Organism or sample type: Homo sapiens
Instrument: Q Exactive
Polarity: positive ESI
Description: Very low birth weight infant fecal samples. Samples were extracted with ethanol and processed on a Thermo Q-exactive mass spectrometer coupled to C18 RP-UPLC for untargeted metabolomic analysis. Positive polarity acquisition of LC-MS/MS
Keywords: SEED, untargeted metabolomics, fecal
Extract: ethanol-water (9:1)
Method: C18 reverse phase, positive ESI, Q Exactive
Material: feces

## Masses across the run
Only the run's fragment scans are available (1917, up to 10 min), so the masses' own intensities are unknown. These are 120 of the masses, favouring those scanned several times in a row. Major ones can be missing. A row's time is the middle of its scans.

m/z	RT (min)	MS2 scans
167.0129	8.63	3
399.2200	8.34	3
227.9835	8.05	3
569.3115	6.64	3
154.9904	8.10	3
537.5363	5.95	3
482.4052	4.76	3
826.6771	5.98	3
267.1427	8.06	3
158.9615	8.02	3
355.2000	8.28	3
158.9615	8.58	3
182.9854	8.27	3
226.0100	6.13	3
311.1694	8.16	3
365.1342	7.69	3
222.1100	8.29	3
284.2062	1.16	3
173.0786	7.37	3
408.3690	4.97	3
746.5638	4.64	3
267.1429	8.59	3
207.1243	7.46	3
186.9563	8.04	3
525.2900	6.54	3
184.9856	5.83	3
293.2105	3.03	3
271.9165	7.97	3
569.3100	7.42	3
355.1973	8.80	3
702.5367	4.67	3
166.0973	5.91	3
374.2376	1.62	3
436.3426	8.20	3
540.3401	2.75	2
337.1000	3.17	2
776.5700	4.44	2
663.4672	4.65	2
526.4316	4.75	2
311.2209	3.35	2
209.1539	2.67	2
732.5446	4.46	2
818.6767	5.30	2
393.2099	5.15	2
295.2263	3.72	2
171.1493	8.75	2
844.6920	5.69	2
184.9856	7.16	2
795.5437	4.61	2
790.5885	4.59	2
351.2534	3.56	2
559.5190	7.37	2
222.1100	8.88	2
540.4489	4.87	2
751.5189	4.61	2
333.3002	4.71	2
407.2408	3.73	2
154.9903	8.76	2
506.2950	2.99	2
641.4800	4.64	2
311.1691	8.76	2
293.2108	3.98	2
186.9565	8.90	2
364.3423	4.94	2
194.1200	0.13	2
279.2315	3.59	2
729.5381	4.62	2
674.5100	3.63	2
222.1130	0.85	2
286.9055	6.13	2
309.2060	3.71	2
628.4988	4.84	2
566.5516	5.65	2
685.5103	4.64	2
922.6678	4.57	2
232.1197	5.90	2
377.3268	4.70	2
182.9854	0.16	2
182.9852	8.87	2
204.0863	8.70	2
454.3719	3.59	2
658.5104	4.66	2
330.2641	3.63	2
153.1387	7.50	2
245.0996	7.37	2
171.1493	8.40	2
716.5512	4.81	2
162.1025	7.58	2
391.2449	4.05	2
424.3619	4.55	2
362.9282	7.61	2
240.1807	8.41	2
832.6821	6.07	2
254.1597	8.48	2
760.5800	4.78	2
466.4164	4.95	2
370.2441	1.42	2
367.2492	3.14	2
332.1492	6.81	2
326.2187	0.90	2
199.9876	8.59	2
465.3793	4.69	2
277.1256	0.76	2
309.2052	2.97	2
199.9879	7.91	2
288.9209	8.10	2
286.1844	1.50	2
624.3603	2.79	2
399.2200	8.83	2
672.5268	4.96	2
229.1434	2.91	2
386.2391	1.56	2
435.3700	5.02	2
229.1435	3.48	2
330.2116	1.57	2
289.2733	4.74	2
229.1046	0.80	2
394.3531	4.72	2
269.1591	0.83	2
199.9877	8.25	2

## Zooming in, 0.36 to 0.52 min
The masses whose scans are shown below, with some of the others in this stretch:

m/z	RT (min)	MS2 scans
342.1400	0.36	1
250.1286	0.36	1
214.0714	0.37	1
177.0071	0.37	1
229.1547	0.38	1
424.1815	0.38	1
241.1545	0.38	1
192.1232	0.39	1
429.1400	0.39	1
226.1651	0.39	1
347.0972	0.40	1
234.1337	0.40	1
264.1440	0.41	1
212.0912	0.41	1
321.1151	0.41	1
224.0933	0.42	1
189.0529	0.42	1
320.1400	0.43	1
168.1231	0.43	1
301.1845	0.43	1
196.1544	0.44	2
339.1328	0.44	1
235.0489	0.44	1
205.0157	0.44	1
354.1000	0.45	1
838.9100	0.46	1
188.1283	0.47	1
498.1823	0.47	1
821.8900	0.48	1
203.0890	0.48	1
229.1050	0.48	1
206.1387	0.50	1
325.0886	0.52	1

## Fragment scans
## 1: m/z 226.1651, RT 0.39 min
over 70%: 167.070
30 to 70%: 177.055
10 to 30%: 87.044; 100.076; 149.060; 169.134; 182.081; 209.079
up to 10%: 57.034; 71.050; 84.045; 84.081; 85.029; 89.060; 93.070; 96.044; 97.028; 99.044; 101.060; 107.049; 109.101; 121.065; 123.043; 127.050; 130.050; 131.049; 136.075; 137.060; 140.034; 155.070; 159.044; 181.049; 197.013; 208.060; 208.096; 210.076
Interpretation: No confident match or formula.

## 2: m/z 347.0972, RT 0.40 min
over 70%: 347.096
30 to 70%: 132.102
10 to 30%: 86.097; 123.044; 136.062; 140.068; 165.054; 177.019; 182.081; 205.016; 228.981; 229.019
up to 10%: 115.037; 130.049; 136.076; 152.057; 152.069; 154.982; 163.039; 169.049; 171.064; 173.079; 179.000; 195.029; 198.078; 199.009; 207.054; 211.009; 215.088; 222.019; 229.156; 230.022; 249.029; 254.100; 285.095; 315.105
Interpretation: Small ions: 130.049 C5H8NO3+, 86.097 C5H12N+. Commonly read as 86.097 (leucine or isoleucine immonium), though other structures fit.

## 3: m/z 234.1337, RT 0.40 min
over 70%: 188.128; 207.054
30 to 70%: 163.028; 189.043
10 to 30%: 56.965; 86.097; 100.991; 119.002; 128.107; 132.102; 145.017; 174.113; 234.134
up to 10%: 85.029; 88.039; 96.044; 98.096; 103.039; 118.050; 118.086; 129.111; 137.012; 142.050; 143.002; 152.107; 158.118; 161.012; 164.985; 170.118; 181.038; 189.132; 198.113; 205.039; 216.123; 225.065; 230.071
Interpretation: Ion formula probably C10H20NO5+. This scan alone may not settle the call. Much of the strong signal is not assigned to this ion.

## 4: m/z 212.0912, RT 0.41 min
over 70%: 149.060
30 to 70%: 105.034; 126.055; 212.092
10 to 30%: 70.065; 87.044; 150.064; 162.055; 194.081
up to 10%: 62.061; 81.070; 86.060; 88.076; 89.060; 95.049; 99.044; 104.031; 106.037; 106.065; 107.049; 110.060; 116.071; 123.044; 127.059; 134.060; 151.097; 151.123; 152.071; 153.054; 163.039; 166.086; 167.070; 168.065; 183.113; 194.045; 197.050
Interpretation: Composition C10H14NO4+; not identified further. This scan alone may not settle the call.
Fragment ions: 212.092: precursor; 194.081: C10H12NO3+ (loss of H2O); 162.055: C9H8NO2+; 149.060: C9H9O2+ (loss of CH5NO2); 134.060: C8H8NO+ (loss of C2H6O3); 126.055: C6H8NO2+ (loss of C4H6O2); 105.034: C7H5O+ (loss of C3H9NO3); 89.060: C4H9O2+ (loss of C6H5NO2); 87.044: C4H7O2+ (loss of C6H7NO2); 70.065: C4H8N+ (loss of C6H6O4)

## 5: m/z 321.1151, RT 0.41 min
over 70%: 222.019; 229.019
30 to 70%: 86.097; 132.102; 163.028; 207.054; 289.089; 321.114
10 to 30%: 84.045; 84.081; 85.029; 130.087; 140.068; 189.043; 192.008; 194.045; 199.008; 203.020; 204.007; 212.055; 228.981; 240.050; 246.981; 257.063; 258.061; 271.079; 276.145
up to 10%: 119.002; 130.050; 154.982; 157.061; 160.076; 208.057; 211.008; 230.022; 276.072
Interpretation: Neutral losses: CH4O to 289.089. Small ions: 130.050 C5H8NO3+, 86.097 C5H12N+, 85.029 C4H5O2+, 84.081 C5H10N+, 84.045 C4H6NO+. Commonly read as 86.097 (leucine or isoleucine immonium), 84.045 (glutamate or glutamine fragment), though other structures fit.

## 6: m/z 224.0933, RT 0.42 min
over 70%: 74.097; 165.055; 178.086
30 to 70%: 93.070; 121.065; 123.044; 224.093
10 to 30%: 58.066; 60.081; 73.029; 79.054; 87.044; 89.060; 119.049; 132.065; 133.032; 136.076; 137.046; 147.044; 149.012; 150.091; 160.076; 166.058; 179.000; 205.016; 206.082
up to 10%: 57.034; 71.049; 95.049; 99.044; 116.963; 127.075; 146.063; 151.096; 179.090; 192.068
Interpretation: Ion formula probably C11H14NO4+. This scan alone may not settle the call.
Fragment ions: 224.093: precursor; 206.082: C11H12NO3+ (loss of H2O); 178.086: C10H12NO2+ (loss of CH2O2); 165.055: C9H9O3+ (loss of C2H5NO); 160.076: C10H10NO+ (loss of CH2O2 + H2O); 150.091: C9H12NO+ (loss of C2H2O3); 147.044: C9H7O2+ (loss of C2H7NO2); 136.076: C8H10NO+ (loss of C3H4O3); 132.065: C5H10NO3+ (loss of C6H4O); 127.075: C7H11O2+ (loss of C4H3NO2); 123.044: C7H7O2+ (loss of C4H7NO2); 121.065: C8H9O+ (loss of C3H5NO3); 119.049: C8H7O+ (loss of C3H7NO3); 99.044: C5H7O2+ (loss of C6H7NO2); 95.049: C6H7O+ (loss of C5H7NO3); 93.070: C7H9+ (loss of C4H5NO4); 89.060: C4H9O2+ (loss of C7H5NO2); 87.044: C4H7O2+ (loss of C7H7NO2); 79.054: C6H7+ (loss of C5H7NO4); 73.029: C3H5O2+ (loss of C8H9NO2); 71.049: C4H7O+ (loss of C7H7NO3); 60.081: C3H10N+ (loss of C8H4O4); 58.066: C3H8N+ (loss of C8H6O4); 57.034: C3H5O+ (loss of C8H9NO3)

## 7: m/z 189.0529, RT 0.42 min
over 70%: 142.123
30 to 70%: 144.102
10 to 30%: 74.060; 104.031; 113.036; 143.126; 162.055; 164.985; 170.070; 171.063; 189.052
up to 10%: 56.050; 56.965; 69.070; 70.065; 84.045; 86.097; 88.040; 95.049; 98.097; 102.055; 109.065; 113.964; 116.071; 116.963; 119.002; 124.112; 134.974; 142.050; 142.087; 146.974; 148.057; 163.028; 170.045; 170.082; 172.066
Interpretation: Ion formula probably C9H10NaO3+. Another ion of the same compound would help confirm this. Much of the strong signal is not assigned to this ion.

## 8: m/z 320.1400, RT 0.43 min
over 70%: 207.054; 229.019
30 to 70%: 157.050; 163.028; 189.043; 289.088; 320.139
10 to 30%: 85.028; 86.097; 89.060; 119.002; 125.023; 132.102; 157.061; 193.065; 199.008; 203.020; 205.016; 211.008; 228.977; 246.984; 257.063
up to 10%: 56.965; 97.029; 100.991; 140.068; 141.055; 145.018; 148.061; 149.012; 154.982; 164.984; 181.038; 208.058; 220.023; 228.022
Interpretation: Ion formula probably C16H19FN3O3+.

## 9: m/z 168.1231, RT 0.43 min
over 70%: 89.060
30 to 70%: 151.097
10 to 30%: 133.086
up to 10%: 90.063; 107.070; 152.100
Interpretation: Likely Triethylene glycol, OCCOCCOCCO (C6H14O4, [M+NH4]+).
Possible structures for C6H14O4 [M+NH4]+ (probability): 0.81 Triethylene glycol, OCCOCCOCCO; 0.19 something else
Fragment ions: 151.097: C6H15O4+ (loss of NH3); 107.070: C4H11O3+ from *OCCOCCO; 89.060: C4H9O2+ from *CCOCCO

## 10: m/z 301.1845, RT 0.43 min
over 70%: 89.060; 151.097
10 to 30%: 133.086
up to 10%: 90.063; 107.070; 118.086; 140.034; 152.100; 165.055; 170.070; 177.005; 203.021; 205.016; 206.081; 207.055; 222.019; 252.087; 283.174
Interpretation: Comes out with scan 9, and together they fit one molecule, C6H14O4, as [M+NH4]+ there and [2M+H]+ here. Tentatively Triethylene glycol, OCCOCCOCCO (C6H14O4, [2M+H]+). Another ion of the same compound would help confirm this.
Fragment ions: 151.097: C6H15O4+ (loss of C6H14O4); 107.070: C4H11O3+ (loss of C8H18O5); 89.060: C4H9O2+

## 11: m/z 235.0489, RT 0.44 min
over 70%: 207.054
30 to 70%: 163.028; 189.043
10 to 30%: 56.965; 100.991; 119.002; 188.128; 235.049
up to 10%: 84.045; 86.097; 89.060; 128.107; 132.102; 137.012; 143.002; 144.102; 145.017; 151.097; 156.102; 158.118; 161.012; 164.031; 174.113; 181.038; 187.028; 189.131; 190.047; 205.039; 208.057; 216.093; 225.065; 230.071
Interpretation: Likely metal adduct ion.

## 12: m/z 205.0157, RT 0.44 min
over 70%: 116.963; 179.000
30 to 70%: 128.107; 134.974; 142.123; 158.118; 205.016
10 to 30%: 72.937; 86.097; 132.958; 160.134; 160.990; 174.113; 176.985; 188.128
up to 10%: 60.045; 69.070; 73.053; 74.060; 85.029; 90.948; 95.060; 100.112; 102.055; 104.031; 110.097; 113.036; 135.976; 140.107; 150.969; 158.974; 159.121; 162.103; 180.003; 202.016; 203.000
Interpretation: Neutral losses: C2H4 to 176.985.

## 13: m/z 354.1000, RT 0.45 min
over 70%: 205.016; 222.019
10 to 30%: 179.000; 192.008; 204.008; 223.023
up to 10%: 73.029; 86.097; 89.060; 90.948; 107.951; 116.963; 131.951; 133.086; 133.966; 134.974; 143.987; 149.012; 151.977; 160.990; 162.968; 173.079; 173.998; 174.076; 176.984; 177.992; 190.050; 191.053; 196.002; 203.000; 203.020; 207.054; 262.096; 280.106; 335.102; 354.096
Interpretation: Tentative formulas, best first: C16H20NO6S+ 0.62. The first would be C16H19NO6S as [M+H]+. Under C16H20NO6S+: peaks explained: 205.016 C7H9O5S+, 179.000 C5H7O5S+, 116.963 C3HO3S+.

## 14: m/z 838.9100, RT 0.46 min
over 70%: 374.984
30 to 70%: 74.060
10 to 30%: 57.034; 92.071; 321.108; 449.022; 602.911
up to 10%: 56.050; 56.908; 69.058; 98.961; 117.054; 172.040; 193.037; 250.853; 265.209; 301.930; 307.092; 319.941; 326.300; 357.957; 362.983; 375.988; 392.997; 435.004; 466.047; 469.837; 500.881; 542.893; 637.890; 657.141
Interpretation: Small ions: 117.054 C5H9O3+, 92.071 C3H10NO2+, 74.060 C3H8NO+, 57.034 C3H5O+, 56.050 C3H6N+.

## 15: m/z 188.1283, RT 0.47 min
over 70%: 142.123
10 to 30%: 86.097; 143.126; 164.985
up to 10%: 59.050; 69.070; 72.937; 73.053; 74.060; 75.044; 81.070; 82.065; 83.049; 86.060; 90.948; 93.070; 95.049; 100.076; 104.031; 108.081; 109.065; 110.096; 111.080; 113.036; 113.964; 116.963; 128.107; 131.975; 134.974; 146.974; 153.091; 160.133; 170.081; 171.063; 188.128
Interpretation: Likely formula C9H17NO3 ([M+H]+, ion C9H18NO3+).
Fragment ions: 188.128: precursor; 160.133: C8H18NO2+ (loss of CO); 142.123: C8H16NO+ (loss of CH2O2); 110.096: C7H12N+ (loss of C2H6O3); 95.049: C6H7O+; 86.097: C5H12N+ (loss of C4H6O3); 86.060: C4H8NO+ (loss of C5H10O2); 74.060: C3H8NO+ (loss of C6H10O2)

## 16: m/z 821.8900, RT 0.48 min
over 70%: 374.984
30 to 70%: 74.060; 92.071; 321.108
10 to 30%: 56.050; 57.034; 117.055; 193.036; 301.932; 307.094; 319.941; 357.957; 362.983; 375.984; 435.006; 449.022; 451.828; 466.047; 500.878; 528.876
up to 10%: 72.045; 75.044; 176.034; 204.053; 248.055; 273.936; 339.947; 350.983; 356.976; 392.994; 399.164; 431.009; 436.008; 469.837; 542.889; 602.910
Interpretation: Small ions: 117.055 C5H9O3+, 92.071 C3H10NO2+, 74.060 C3H8NO+, 57.034 C3H5O+, 56.050 C3H6N+.

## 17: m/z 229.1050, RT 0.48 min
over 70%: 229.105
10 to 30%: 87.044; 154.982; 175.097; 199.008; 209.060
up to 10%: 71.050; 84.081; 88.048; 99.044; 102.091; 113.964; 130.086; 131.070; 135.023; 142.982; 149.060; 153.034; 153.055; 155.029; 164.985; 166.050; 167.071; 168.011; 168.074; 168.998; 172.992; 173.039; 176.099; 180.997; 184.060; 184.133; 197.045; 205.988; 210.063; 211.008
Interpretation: Small ions: 87.044 C4H7O2+, 84.081 C5H10N+.

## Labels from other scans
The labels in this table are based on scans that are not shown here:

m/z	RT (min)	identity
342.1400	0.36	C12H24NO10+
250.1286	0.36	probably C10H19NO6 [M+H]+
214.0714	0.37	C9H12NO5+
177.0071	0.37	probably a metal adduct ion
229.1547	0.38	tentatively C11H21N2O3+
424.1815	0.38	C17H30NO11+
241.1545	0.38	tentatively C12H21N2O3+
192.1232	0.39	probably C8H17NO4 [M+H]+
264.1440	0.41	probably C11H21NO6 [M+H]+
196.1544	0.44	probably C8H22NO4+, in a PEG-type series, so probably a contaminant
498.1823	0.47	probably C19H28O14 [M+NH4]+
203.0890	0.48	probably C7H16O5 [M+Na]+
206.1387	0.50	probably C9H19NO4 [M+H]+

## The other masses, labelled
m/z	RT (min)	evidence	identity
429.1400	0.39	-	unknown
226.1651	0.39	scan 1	unknown
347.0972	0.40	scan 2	unknown
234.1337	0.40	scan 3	tentatively C10H20NO5+ (the spectrum may be mixed)
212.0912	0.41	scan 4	probably C10H14NO4+
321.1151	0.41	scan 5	unknown
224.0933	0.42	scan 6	tentatively C11H14NO4+
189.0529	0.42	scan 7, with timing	tentatively C9H10NaO3+ (the spectrum may be mixed), though it may just be [M+K]+ of the molecule that gives 168.1231 (likely Triethylene glycol), usually a lab contaminant
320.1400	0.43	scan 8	tentatively C16H19FN3O3+
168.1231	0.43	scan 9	likely Triethylene glycol, C6H14O4 [M+NH4]+, usually a lab contaminant
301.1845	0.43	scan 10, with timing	probably [2M+H]+ of the molecule that gives 168.1231 (likely Triethylene glycol), usually a lab contaminant
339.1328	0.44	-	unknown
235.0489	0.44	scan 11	probably a metal adduct ion
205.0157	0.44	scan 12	unknown
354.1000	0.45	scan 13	unknown
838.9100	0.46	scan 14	unknown
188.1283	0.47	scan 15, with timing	probably [M+H-H2O]+ of the molecule that gives 206.1387 (C9H19NO4)
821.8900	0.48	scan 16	unknown
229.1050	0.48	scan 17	unknown
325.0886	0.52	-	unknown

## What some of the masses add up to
- At 0.43 min, 2 masses probably come from one molecule, likely Triethylene glycol (C6H14O4), usually a lab contaminant: 168.1231 [M+NH4]+ and 301.1845 [2M+H]+.
- At 0.50 min, 2 masses probably come from one molecule, C9H19NO4: 206.1387 [M+H]+ and 188.1283 [M+H-H2O]+.